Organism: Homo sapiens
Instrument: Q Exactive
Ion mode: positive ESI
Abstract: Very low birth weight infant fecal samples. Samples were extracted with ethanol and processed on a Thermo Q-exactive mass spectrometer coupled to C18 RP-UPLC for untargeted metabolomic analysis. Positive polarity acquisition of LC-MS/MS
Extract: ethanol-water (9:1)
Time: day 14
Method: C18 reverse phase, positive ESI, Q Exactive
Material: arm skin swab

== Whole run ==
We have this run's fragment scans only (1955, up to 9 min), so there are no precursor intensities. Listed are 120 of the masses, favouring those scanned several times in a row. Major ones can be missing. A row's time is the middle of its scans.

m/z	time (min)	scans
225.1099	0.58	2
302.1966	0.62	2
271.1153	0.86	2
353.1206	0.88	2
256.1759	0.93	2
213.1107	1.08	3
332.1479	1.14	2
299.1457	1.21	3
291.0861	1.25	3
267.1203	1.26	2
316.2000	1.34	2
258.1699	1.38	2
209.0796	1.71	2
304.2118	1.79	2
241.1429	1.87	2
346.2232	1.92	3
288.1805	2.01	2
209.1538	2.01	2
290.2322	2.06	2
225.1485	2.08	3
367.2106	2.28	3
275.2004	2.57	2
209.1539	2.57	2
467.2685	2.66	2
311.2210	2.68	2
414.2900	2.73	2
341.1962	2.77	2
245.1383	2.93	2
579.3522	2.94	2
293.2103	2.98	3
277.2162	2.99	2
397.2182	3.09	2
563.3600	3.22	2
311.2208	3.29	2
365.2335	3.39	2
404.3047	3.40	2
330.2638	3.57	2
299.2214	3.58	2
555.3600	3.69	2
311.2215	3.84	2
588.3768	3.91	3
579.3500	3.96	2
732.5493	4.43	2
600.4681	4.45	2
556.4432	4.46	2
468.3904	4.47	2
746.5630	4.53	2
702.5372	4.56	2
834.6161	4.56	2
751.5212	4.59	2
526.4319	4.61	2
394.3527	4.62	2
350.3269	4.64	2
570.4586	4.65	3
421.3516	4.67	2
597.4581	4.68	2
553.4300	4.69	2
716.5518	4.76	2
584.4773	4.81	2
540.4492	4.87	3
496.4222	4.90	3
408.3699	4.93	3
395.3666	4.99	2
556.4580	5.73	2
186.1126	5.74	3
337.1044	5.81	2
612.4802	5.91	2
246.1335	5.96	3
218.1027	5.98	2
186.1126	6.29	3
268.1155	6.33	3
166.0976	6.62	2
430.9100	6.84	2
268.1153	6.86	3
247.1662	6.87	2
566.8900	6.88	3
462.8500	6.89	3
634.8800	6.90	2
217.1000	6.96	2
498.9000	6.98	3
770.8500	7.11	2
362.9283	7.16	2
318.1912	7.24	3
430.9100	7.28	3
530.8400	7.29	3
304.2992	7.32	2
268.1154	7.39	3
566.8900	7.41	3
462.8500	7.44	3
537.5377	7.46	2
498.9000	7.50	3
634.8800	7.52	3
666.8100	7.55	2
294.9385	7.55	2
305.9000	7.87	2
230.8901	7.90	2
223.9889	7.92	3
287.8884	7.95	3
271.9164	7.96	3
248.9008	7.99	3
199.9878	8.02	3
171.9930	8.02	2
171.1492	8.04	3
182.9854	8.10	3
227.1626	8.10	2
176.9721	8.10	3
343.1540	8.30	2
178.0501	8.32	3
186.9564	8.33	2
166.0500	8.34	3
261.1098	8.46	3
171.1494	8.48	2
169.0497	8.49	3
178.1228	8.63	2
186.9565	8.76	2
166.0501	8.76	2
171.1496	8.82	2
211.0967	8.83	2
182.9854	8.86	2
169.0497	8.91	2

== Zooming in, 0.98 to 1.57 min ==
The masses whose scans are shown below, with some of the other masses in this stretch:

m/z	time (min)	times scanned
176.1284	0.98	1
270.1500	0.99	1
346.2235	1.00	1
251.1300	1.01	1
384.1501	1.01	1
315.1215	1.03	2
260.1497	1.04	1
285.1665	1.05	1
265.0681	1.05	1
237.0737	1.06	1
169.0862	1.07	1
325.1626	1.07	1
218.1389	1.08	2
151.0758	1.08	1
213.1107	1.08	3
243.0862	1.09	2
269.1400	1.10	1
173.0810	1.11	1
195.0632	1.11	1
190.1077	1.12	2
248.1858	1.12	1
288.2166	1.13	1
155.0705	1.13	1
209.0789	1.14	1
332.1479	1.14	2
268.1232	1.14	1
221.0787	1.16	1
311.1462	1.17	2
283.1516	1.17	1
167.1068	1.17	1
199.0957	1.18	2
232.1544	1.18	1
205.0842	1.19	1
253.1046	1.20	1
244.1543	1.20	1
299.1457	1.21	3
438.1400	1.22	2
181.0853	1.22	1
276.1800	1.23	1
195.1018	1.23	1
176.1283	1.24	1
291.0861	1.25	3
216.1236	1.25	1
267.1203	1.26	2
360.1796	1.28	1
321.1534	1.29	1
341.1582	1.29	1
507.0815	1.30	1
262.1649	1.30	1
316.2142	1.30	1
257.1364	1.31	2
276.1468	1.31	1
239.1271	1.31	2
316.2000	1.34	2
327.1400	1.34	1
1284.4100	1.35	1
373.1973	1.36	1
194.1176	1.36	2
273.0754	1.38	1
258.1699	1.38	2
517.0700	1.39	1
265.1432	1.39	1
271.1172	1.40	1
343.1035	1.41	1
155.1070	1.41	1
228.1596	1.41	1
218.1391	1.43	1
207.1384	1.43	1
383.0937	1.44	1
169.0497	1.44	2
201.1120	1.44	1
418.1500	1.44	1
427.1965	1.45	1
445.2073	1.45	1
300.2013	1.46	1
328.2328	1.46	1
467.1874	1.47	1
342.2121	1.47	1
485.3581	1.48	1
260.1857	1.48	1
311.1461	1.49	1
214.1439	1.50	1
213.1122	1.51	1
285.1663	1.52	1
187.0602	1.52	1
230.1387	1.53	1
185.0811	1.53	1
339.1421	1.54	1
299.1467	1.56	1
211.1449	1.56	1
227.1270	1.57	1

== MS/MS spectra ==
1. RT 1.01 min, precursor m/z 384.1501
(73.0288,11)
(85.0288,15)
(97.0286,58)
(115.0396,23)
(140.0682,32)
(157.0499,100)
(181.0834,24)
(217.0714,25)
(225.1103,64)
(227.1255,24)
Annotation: C14H26NO11+; most likely C14H22O11 as [M+NH4]+. No structure assigned. Class: Organooxygen compounds.
Annotated peaks: 217.0714 C9H13O6+ | 157.0499 C7H9O4+ | 115.0396 C5H7O3+ | 97.0286 C5H5O2+ | 85.0288 C4H5O2+ | 73.0288 C3H5O2+

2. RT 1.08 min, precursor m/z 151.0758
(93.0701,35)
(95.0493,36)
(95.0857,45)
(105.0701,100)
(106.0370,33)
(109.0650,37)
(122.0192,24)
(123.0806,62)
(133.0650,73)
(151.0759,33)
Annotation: Composition C9H11O2+; not identified further.
Annotated peaks: 151.0759 C9H11O2+ precursor | 133.0650 C9H9O+ | 109.0650 C7H9O+ | 105.0701 C8H9+ | 95.0857 C7H11+ | 95.0493 C6H7O+ | 93.0701 C7H9+

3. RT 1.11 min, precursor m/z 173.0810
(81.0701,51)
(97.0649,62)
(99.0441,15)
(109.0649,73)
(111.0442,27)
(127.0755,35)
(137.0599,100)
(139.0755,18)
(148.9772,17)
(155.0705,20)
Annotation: Composition C8H13O4+; not identified further.
Annotated peaks: 155.0705 C8H11O3+ | 137.0599 C8H9O2+ | 127.0755 C7H11O2+ | 111.0442 C6H7O2+ | 109.0649 C7H9O+ | 99.0441 C5H7O2+ | 97.0649 C6H9O+ | 81.0701 C6H9+

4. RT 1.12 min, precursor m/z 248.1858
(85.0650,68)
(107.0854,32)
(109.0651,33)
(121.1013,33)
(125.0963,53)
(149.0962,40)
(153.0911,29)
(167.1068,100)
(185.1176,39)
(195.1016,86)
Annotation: C12H26NO4+; most likely C12H22O4 as [M+NH4]+. No structure assigned.
Annotated peaks: 185.1176 C10H17O3+ | 167.1068 C10H15O2+ | 153.0911 C9H13O2+ | 149.0962 C10H13O+ | 109.0651 C7H9O+ | 107.0854 C8H11+ | 85.0650 C5H9O+

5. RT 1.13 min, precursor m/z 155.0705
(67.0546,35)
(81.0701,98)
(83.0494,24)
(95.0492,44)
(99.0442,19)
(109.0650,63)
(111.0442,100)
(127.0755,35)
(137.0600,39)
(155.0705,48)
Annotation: Level 3: related to the [M+H]+ ion of 2-(hydroxymethyl)benzoic acid, O=C(O)c1ccccc1CO, with +H2 (+2.0157 Da). 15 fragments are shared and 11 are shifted. Formula C8H10O3, [M+H]+. The scaffold is a hypothesis.
Annotated peaks: 155.0705 C8H11O3+ precursor | 137.0600 C8H9O2+ | 127.0755 C7H11O2+ | 111.0442 C6H7O2+ | 109.0650 C7H9O+ | 99.0442 C5H7O2+ | 95.0492 C6H7O+ | 83.0494 C5H7O+ | 81.0701 C6H9+ | 67.0546 C5H7+

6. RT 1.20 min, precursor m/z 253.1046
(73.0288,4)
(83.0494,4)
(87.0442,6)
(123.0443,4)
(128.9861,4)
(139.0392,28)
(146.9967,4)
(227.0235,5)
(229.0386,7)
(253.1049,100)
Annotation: C11H18NaO5+; most likely C11H18O5 as [M+Na]+. No structure assigned.
Annotated peaks: 253.1049 C11H18NaO5+ precursor | 139.0392 C7H7O3+ | 123.0443 C7H7O2+ | 87.0442 C4H7O2+ | 83.0494 C5H7O+ | 73.0288 C3H5O2+

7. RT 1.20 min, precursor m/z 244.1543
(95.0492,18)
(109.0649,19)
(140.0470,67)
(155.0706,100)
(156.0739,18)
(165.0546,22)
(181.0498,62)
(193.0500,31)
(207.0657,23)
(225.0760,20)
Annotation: C12H22NO4+; most likely C12H18O4 as [M+NH4]+. No structure assigned.
Annotated peaks: 155.0706 C8H11O3+ | 140.0470 C7H8O3+• | 109.0649 C7H9O+ | 95.0492 C6H7O+

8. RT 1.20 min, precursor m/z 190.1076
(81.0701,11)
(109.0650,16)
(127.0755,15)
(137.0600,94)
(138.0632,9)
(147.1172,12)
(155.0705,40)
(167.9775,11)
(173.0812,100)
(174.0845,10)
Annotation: C8H16NO4+; most likely C8H12O4 as [M+NH4]+. No structure assigned.
Annotated peaks: 173.0812 C8H13O4+ | 155.0705 C8H11O3+ | 137.0600 C8H9O2+ | 127.0755 C7H11O2+ | 109.0650 C7H9O+ | 81.0701 C6H9+

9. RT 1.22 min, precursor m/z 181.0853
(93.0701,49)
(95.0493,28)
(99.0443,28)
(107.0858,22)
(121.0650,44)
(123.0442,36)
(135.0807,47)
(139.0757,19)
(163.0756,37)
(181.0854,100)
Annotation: Composition C10H13O3+; not identified further. A better scan would help confirm this.
Annotated peaks: 181.0854 C10H13O3+ precursor | 163.0756 C10H11O2+ | 139.0757 C8H11O2+ | 135.0807 C9H11O+ | 123.0442 C7H7O2+ | 121.0650 C8H9O+ | 107.0858 C8H11+ | 99.0443 C5H7O2+ | 95.0493 C6H7O+ | 93.0701 C7H9+

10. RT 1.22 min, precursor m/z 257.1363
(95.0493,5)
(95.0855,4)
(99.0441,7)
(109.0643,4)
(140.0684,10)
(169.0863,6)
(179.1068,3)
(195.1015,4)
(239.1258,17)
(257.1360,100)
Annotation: Losses from the precursor: H2O to 239.1258. By mass alone: 95.0855 C7H11+.

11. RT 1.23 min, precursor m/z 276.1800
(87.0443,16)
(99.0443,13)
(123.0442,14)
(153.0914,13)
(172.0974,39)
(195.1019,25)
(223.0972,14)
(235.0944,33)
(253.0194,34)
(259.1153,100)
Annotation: By mass alone: 87.0443 C4H7O2+.

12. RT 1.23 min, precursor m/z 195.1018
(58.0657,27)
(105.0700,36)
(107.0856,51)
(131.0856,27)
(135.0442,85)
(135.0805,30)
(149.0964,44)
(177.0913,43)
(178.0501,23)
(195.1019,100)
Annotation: C11H15O3+; most likely C11H14O3 as [M+H]+. No structure assigned.
Annotated peaks: 195.1019 C11H15O3+ precursor | 177.0913 C11H13O2+ | 149.0964 C10H13O+ | 135.0805 C9H11O+ | 135.0442 C8H7O2+ | 131.0856 C10H11+ | 107.0856 C8H11+ | 105.0700 C8H9+

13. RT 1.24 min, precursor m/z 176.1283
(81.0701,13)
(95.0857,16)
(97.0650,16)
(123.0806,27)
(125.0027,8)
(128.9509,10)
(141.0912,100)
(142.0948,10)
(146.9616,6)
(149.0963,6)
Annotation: C8H18NO3+; most likely C8H14O3 as [M+NH4]+. No structure assigned.
Structure candidates for C8H14O3 [M+NH4]+, most likely first: 5-ethyl-5-[(1R)-1-hydroxyethyl]oxolan-2-one, CCC1(C(C)O)CCC(=O)O1: 0.05 | 4-ethyl-5-oxohexanoic acid, CCC(CCC(=O)O)C(C)=O: 0.05 | 6-(1-hydroxyethyl)-5-methyloxan-2-one, CC(O)C1OC(=O)CCC1C: 0.04 | not listed: 0.86
Annotated peaks: 141.0912 C8H13O2+ | 97.0650 C6H9O+ | 95.0857 C7H11+ | 81.0701 C6H9+

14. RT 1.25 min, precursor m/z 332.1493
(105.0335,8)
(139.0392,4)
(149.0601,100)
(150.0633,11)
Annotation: [M+NH4]+ of C18H18O5; best candidate, uncertain: Diethylene glycol dibenzoate, O=C(OCCOCCOC(=O)c1ccccc1)c1ccccc1. Class: Benzene and substituted derivatives.
Structure candidates for C18H18O5 [M+NH4]+, most likely first: Diethylene glycol dibenzoate, O=C(OCCOCCOC(=O)c1ccccc1)c1ccccc1: 0.70 | not listed: 0.30
Annotated peaks: 149.0601 C9H9O2+ | 139.0392 C7H7O3+ | 105.0335 C7H5O+

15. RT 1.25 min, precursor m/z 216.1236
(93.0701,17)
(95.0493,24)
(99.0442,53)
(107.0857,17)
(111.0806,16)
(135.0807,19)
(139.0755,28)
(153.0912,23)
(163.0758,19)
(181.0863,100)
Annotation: Composition C10H18NO4+; not identified further.
Annotated peaks: 181.0863 C10H13O3+ | 163.0758 C10H11O2+ | 153.0912 C9H13O2+ | 139.0755 C8H11O2+ | 135.0807 C9H11O+ | 111.0806 C7H11O+ | 107.0857 C8H11+ | 99.0442 C5H7O2+ | 95.0493 C6H7O+ | 93.0701 C7H9+

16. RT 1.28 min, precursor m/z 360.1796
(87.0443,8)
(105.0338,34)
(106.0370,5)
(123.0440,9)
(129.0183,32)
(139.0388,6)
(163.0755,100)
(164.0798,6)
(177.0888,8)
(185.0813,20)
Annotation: C20H26NO5+; most likely C20H22O5 as [M+NH4]+. No structure assigned.
Annotated peaks: 185.0813 C9H13O4+ | 163.0755 C10H11O2+ | 139.0388 C7H7O3+ | 129.0183 C5H5O4+ | 123.0440 C7H7O2+ | 105.0338 C7H5O+ | 87.0443 C4H7O2+

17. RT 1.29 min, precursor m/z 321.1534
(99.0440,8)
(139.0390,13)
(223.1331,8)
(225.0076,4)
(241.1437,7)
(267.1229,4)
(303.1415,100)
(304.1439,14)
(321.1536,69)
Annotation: Losses from the precursor: H2O to 303.1415. Formula candidates: C13H22N4NaO4+ 0.22.

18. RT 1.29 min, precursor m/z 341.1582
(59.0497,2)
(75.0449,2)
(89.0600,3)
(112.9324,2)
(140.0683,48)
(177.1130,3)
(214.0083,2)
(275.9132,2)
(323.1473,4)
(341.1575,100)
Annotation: By mass alone: 89.0600 C4H9O2+. Formula candidates: C11H26N4O6P+ 0.09.

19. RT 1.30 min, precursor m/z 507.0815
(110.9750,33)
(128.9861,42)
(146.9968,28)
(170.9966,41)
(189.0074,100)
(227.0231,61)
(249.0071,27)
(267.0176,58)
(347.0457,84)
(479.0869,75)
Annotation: Reads as metal adduct ion.

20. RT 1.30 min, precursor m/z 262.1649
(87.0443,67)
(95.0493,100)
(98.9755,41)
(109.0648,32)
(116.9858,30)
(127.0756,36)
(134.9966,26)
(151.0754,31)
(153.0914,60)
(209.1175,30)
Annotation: C12H24NO5+; most likely C12H20O5 as [M+NH4]+. No structure assigned.
Annotated peaks: 209.1175 C12H17O3+ | 153.0914 C9H13O2+ | 151.0754 C9H11O2+ | 127.0756 C7H11O2+ | 109.0648 C7H9O+ | 95.0493 C6H7O+ | 87.0443 C4H7O2+

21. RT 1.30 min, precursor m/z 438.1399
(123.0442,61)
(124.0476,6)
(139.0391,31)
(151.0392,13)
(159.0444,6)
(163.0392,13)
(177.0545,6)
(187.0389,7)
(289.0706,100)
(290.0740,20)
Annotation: C20H24NO10+; most likely C20H20O10 as [M+NH4]+. No structure assigned.
Annotated peaks: 289.0706 C15H13O6+ | 187.0389 C11H7O3+ | 177.0545 C10H9O3+ | 163.0392 C9H7O3+ | 159.0444 C10H7O2+ | 151.0392 C8H7O3+ | 139.0391 C7H7O3+ | 123.0442 C7H7O2+

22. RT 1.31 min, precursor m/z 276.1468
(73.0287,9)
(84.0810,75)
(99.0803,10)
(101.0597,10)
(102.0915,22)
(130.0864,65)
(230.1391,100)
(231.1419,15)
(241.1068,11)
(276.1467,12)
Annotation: Best ion formula, uncertain: C13H18N5O2+.
Annotated peaks: 276.1467 C13H18N5O2+ precursor | 230.1391 C12H16N5+ | 130.0864 C6H12NO2+ | 102.0915 C5H12NO+ | 101.0597 C5H9O2+ | 99.0803 C6H11O+ | 84.0810 C5H10N+ | 73.0287 C3H5O2+

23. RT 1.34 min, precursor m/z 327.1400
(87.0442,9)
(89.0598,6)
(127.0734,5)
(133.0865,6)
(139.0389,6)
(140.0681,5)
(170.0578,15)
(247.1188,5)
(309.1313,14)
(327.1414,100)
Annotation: Best ion formula, uncertain: C14H24NaO7+. The call may need more than this one scan.
Annotated peaks: 327.1414 C14H24NaO7+ precursor | 309.1313 C14H22NaO6+ | 247.1188 C11H19O6+ | 170.0578 C8H10O4+• | 139.0389 C7H7O3+ | 133.0865 C6H13O3+ | 127.0734 C5H12NaO2+ | 89.0598 C4H9O2+ | 87.0442 C4H7O2+

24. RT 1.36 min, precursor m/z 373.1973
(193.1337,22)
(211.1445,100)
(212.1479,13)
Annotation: Best ion formula, uncertain: C17H29N2O7+.
Annotated peaks: 211.1445 C11H19N2O2+ | 193.1337 C11H17N2O+

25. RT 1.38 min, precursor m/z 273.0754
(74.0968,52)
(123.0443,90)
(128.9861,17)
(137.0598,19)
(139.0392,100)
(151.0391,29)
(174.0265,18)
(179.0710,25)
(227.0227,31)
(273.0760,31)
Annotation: Composition C15H13O5+; not identified further. A better scan would help confirm this.
Structure candidates, most likely first: epicatechin, Oc1cc(O)c2c(c1)OC(c1ccc(O)c(O)c1)C(O)C2 as [M+H-H2O]+: 0.12 | Glycinol, Oc1ccc2c(c1)OCC1(O)c3ccc(O)cc3OC21 as [M+H]+: 0.03 | not listed: 0.85
Annotated peaks: 273.0760 C15H13O5+ precursor | 151.0391 C8H7O3+ | 139.0392 C7H7O3+ | 137.0598 C8H9O2+ | 123.0443 C7H7O2+

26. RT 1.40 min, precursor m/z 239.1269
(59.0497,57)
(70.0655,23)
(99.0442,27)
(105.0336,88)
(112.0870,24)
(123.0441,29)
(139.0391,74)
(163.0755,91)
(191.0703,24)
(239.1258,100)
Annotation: By mass alone: 70.0655 C4H8N+, 59.0497 C3H7O+. Often a marker: 70.0655 (proline immonium); isomers are possible.

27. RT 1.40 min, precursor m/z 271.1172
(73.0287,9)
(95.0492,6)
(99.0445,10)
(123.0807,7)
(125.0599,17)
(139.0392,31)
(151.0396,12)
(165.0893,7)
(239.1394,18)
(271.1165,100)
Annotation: Best ion formula, uncertain: C13H19O6+. A better scan would help confirm this.
Structure candidates for C13H18O6 [M+H]+, most likely first: COC(=O)C1=COC(C)C(C=O)C1CC1OCCO1: 0.22 | not listed: 0.78
Annotated peaks: 271.1165 C13H19O6+ precursor | 151.0396 C8H7O3+ | 139.0392 C7H7O3+ | 125.0599 C7H9O2+ | 99.0445 C5H7O2+ | 95.0492 C6H7O+ | 73.0287 C3H5O2+

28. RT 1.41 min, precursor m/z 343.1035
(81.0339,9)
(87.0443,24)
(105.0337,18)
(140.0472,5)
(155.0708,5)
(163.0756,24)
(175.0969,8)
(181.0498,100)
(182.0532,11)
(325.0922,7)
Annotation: Tentatively COc1cc(C(=O)OCC2OC(O)C(O)C(O)C2O)cc(OC)c1O or a related isomer (C15H20O10, [M+H-H2O]+).
Annotated peaks: 325.0922 C15H17O8+ | 181.0498 C9H9O4+ | 175.0969 C8H15O4+ | 163.0756 C10H11O2+ | 155.0708 C8H11O3+ | 105.0337 C7H5O+ | 87.0443 C4H7O2+ | 81.0339 C5H5O+

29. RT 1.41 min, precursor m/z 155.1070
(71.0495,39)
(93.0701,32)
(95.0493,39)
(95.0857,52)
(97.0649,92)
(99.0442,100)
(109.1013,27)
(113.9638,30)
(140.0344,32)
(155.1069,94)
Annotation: C9H15O2+; most likely C9H14O2 as [M+H]+. No structure assigned.
Annotated peaks: 155.1069 C9H15O2+ precursor | 109.1013 C8H13+ | 99.0442 C5H7O2+ | 97.0649 C6H9O+ | 95.0857 C7H11+ | 95.0493 C6H7O+ | 93.0701 C7H9+ | 71.0495 C4H7O+

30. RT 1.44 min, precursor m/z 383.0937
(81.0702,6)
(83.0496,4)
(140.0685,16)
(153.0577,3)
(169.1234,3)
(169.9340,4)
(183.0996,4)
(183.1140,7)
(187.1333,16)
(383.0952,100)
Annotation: Composition C15H20NaO10+; not identified further. A better scan would help confirm this.

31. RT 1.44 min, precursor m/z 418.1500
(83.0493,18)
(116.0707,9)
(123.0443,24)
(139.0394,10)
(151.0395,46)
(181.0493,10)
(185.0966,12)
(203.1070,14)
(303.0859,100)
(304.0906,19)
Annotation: Best ion formula, uncertain: C21H24NO8+.
Annotated peaks: 303.0859 C16H15O6+ | 203.1070 C13H15O2+ | 185.0966 C13H13O+ | 181.0493 C9H9O4+ | 151.0395 C8H7O3+ | 139.0394 C7H7O3+ | 123.0443 C7H7O2+ | 116.0707 C5H10NO2+ | 83.0493 C5H7O+

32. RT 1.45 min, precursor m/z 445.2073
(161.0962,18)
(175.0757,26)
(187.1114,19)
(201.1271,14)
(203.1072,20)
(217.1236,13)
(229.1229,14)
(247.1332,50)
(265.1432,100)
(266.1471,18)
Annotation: C21H32O10, [M+H]+: CC(C=CC1(O)C2(C)COC1(C)CC(OC1OC(CO)C(O)C(O)C1O)C2)=CC(=O)O or an isomer (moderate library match).
Annotated peaks: 265.1432 C15H21O4+ | 247.1332 C15H19O3+ | 229.1229 C15H17O2+ | 217.1236 C14H17O2+ | 201.1271 C14H17O+ | 187.1114 C13H15O+ | 175.0757 C11H11O2+ | 161.0962 C11H13O+

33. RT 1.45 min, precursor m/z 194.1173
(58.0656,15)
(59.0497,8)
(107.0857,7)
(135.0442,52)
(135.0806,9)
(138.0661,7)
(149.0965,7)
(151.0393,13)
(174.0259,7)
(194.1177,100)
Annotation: C11H16NO2+; most likely C11H15NO2 as [M+H]+. No structure assigned.
Annotated peaks: 194.1177 C11H16NO2+ precursor | 149.0965 C10H13O+ | 135.0806 C9H11O+ | 135.0442 C8H7O2+ | 107.0857 C8H11+ | 59.0497 C3H7O+ | 58.0656 C3H8N+

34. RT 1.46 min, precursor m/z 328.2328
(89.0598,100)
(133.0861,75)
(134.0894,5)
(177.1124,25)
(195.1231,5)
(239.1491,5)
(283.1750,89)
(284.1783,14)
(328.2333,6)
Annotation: [M+NH4]+ of C14H30O7; best candidate, uncertain: CCOCCOCCOCCOCCOCCOCCO.
Structure candidates for C14H30O7 [M+NH4]+, most likely first: CCOCCOCCOCCOCCOCCOCCO: 0.63 | not listed: 0.37
Annotated peaks: 328.2333 C14H34NO7+ precursor | 283.1750 C12H27O7+ | 239.1491 C10H23O6+ | 195.1231 C8H19O5+ | 177.1124 C8H17O4+ | 133.0861 C6H13O3+ | 89.0598 C4H9O2+

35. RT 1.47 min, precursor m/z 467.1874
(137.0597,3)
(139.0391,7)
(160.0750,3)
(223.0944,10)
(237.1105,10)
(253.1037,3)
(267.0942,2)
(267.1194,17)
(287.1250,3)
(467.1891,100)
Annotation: Comes out with scan 32, and together they fit one molecule, C21H32O10, as [M+H]+ there and [M+Na]+ here. The ion is then C21H32NaO10+.
Annotated peaks: 467.1891 C21H32NaO10+ precursor | 287.1250 C15H20NaO4+ | 267.1194 C12H20NaO5+ | 253.1037 C11H18NaO5+ | 237.1105 C11H18NaO4+ | 223.0944 C10H16NaO4+ | 139.0391 C7H7O3+ | 137.0597 C8H9O2+

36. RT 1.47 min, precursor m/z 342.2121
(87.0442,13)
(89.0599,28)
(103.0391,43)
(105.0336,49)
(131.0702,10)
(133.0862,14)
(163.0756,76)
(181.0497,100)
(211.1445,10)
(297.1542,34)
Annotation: C14H32NO8+; most likely C14H28O8 as [M+NH4]+. No structure assigned.
Structure candidates for C14H28O8 [M+NH4]+, most likely first: CCOC(=O)COCCOCCOCCOCCOCCO: 0.12 | not listed: 0.88
Annotated peaks: 297.1542 C12H25O8+ | 181.0497 C9H9O4+ | 163.0756 C10H11O2+ | 133.0862 C6H13O3+ | 131.0702 C6H11O3+ | 105.0336 C7H5O+ | 103.0391 C4H7O3+ | 89.0599 C4H9O2+ | 87.0442 C4H7O2+

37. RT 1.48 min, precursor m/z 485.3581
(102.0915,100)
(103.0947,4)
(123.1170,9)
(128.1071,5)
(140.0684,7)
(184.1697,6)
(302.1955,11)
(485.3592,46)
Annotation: Likely CC1(C)CC(OC(=O)CCC(=O)OC2CC(C)(C)N(CCO)C(C)(C)C2)CC(C)(C)N1CCO (C26H48N2O6, [M+H]+).
Structure candidates for C26H48N2O6 [M+H]+, most likely first: CC1(C)CC(OC(=O)CCC(=O)OC2CC(C)(C)N(CCO)C(C)(C)C2)CC(C)(C)N1CCO: 0.72 | CCON1C(C)(C)CC(OC(=O)CCC(=O)OC2CC(C)(C)N(OCC)C(C)(C)C2)CC1(C)C: 0.04 | not listed: 0.24
Annotated peaks: 485.3592 C26H49N2O6+ precursor | 302.1955 C15H28NO5+ | 184.1697 C11H22NO+ | 128.1071 C7H14NO+ | 123.1170 C9H15+ | 102.0915 C5H12NO+

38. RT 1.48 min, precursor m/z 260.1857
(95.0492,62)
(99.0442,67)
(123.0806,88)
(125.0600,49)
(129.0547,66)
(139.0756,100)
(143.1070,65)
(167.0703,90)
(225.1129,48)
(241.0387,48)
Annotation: C13H26NO4+; most likely C13H22O4 as [M+NH4]+. No structure assigned. A better scan would help confirm this.
Annotated peaks: 143.1070 C8H15O2+ | 139.0756 C8H11O2+ | 129.0547 C6H9O3+ | 125.0600 C7H9O2+ | 99.0442 C5H7O2+ | 95.0492 C6H7O+

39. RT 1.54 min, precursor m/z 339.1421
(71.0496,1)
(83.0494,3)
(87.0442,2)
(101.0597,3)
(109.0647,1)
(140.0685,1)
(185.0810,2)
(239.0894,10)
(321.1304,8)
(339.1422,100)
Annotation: C15H24NaO7+; most likely C15H24O7 as [M+Na]+. No structure assigned.
Annotated peaks: 339.1422 C15H24NaO7+ precursor | 321.1304 C15H22NaO6+ | 239.0894 C10H16NaO5+ | 185.0810 C9H13O4+ | 109.0647 C7H9O+ | 101.0597 C5H9O2+ | 87.0442 C4H7O2+ | 83.0494 C5H7O+ | 71.0496 C4H7O+

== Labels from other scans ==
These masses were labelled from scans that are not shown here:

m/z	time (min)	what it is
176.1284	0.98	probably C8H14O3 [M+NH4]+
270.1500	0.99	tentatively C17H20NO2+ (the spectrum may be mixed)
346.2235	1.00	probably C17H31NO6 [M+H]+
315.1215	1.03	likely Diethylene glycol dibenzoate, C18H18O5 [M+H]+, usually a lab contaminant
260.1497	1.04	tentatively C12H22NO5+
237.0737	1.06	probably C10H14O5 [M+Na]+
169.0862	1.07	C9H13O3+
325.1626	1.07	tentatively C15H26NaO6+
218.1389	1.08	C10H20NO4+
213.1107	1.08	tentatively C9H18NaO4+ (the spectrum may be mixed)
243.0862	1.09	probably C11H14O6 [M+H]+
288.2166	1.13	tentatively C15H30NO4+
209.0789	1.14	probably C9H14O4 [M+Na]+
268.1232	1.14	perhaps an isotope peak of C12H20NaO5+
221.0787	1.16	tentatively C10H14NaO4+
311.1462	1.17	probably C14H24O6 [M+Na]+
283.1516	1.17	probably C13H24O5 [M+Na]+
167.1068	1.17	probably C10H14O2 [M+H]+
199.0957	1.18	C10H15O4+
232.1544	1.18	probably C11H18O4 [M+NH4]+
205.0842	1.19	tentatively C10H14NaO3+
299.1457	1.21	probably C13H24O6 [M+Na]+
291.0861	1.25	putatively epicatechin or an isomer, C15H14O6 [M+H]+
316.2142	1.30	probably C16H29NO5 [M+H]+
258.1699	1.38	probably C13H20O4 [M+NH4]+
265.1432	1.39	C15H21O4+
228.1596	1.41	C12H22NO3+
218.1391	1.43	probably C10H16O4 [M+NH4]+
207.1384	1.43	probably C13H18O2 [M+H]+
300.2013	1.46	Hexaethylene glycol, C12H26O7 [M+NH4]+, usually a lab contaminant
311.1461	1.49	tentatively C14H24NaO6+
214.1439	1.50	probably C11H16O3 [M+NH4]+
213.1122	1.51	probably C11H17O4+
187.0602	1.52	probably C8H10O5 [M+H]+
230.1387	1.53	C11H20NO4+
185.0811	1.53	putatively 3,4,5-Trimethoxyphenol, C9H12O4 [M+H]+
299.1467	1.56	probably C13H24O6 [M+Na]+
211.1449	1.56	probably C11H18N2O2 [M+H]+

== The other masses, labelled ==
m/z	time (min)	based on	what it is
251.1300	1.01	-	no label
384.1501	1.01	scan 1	probably C14H22O11 [M+NH4]+
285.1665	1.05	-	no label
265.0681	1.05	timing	probably [M+Na]+ of the molecule that gives 243.0862 (C11H14O6)
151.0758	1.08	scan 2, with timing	probably [M+H-2H2O]+ of the molecule that gives 209.0789 (C9H14O4)
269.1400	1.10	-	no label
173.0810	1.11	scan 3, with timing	probably [M+H]+ of the molecule that gives 190.1077 (C8H12O4)
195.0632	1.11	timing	probably [M+Na]+ of the molecule that gives 190.1077 (C8H12O4)
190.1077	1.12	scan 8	probably C8H12O4 [M+NH4]+
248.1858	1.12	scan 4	probably C12H22O4 [M+NH4]+
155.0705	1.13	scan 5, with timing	probably [M+H-H2O]+ of the molecule that gives 190.1077 (C8H12O4)
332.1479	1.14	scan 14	tentatively Diethylene glycol dibenzoate, C18H18O5 [M+NH4]+, usually a lab contaminant
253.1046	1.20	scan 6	probably C11H18O5 [M+Na]+
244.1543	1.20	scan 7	probably C12H18O4 [M+NH4]+
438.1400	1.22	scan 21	probably C20H20O10 [M+NH4]+
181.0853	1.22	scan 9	probably C10H13O3+
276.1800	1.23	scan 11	no label
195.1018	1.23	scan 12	probably C11H14O3 [M+H]+
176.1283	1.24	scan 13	probably C8H14O3 [M+NH4]+
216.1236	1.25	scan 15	C10H18NO4+
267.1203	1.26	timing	probably [M+Na]+ of the molecule that gives 262.1649 (C12H20O5)
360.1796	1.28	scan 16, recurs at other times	probably C20H22O5 [M+NH4]+ (perhaps background, or a peak's tail)
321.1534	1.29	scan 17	no label
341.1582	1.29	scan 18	no label
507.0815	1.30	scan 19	probably a metal adduct ion
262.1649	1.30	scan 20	probably C12H20O5 [M+NH4]+
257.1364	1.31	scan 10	no label
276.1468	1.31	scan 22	tentatively C13H18N5O2+
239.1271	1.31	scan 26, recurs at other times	no label (perhaps background, or a peak's tail)
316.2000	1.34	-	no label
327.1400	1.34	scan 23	tentatively C14H24NaO7+
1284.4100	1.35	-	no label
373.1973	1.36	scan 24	tentatively C17H29N2O7+
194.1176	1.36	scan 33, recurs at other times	probably C11H15NO2 [M+H]+ (perhaps background, or a peak's tail)
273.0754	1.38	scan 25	probably C15H13O5+
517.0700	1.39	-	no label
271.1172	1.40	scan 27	tentatively C13H19O6+
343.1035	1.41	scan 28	tentatively COc1cc(C(=O)OCC2OC(O)C(O)C(O)C2O)cc(OC)c1O or an isomer, C15H20O10 [M+H-H2O]+
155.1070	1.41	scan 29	probably C9H14O2 [M+H]+
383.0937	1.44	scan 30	probably C15H20NaO10+
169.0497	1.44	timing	probably [M+H-H2O]+ of the molecule that gives 187.0602 (C8H10O5)
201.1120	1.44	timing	probably [M+H]+ of the molecule that gives 218.1391 (C10H16O4)
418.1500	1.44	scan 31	tentatively C21H24NO8+
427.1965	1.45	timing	probably [M+H-H2O]+ of the molecule that gives 445.2073 (C21H32O10)
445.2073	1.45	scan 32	tentatively CC(C=CC1(O)C2(C)COC1(C)CC(OC1OC(CO)C(O)C(O)C1O)C2)=CC(=O)O or an isomer, C21H32O10 [M+H]+
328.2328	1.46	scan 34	tentatively CCOCCOCCOCCOCCOCCOCCO, C14H30O7 [M+NH4]+, usually a lab contaminant
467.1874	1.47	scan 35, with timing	probably [M+Na]+ of the molecule that gives 445.2073 (C21H32O10)
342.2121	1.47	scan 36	probably C14H28O8 [M+NH4]+
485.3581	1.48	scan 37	likely CC1(C)CC(OC(=O)CCC(=O)OC2CC(C)(C)N(CCO)C(C)(C)C2)CC(C)(C)N1CCO, C26H48N2O6 [M+H]+, usually a lab contaminant
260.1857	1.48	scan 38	probably C13H22O4 [M+NH4]+
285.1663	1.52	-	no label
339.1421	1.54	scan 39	probably C15H24O7 [M+Na]+
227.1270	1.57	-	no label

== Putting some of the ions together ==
- At 1.09 min, 2 masses probably come from one molecule, C11H14O6: 243.0862 [M+H]+ and 265.0681 [M+Na]+.
- At 1.12 min, 4 masses probably come from one molecule, C8H12O4: 190.1077 [M+NH4]+, 173.0810 [M+H]+, 195.0632 [M+Na]+ and 155.0705 [M+H-H2O]+.
- At 1.14 min, 2 masses probably come from one molecule, C9H14O4: 209.0789 [M+Na]+ and 151.0758 [M+H-2H2O]+.
- At 1.30 min, 2 masses probably come from one molecule, C12H20O5: 262.1649 [M+NH4]+ and 267.1203 [M+Na]+.
- At 1.43 min, 2 masses probably come from one molecule, C10H16O4: 218.1391 [M+NH4]+ and 201.1120 [M+H]+.
- At 1.45 min, 3 masses probably come from one molecule, tentatively CC(C=CC1(O)C2(C)COC1(C)CC(OC1OC(CO)C(O)C(O)C1O)C2)=CC(=O)O or an isomer (C21H32O10): 445.2073 [M+H]+, 467.1874 [M+Na]+ and 427.1965 [M+H-H2O]+.
- At 1.52 min, 2 masses probably come from one molecule, C8H10O5: 187.0602 [M+H]+ and 169.0497 [M+H-H2O]+.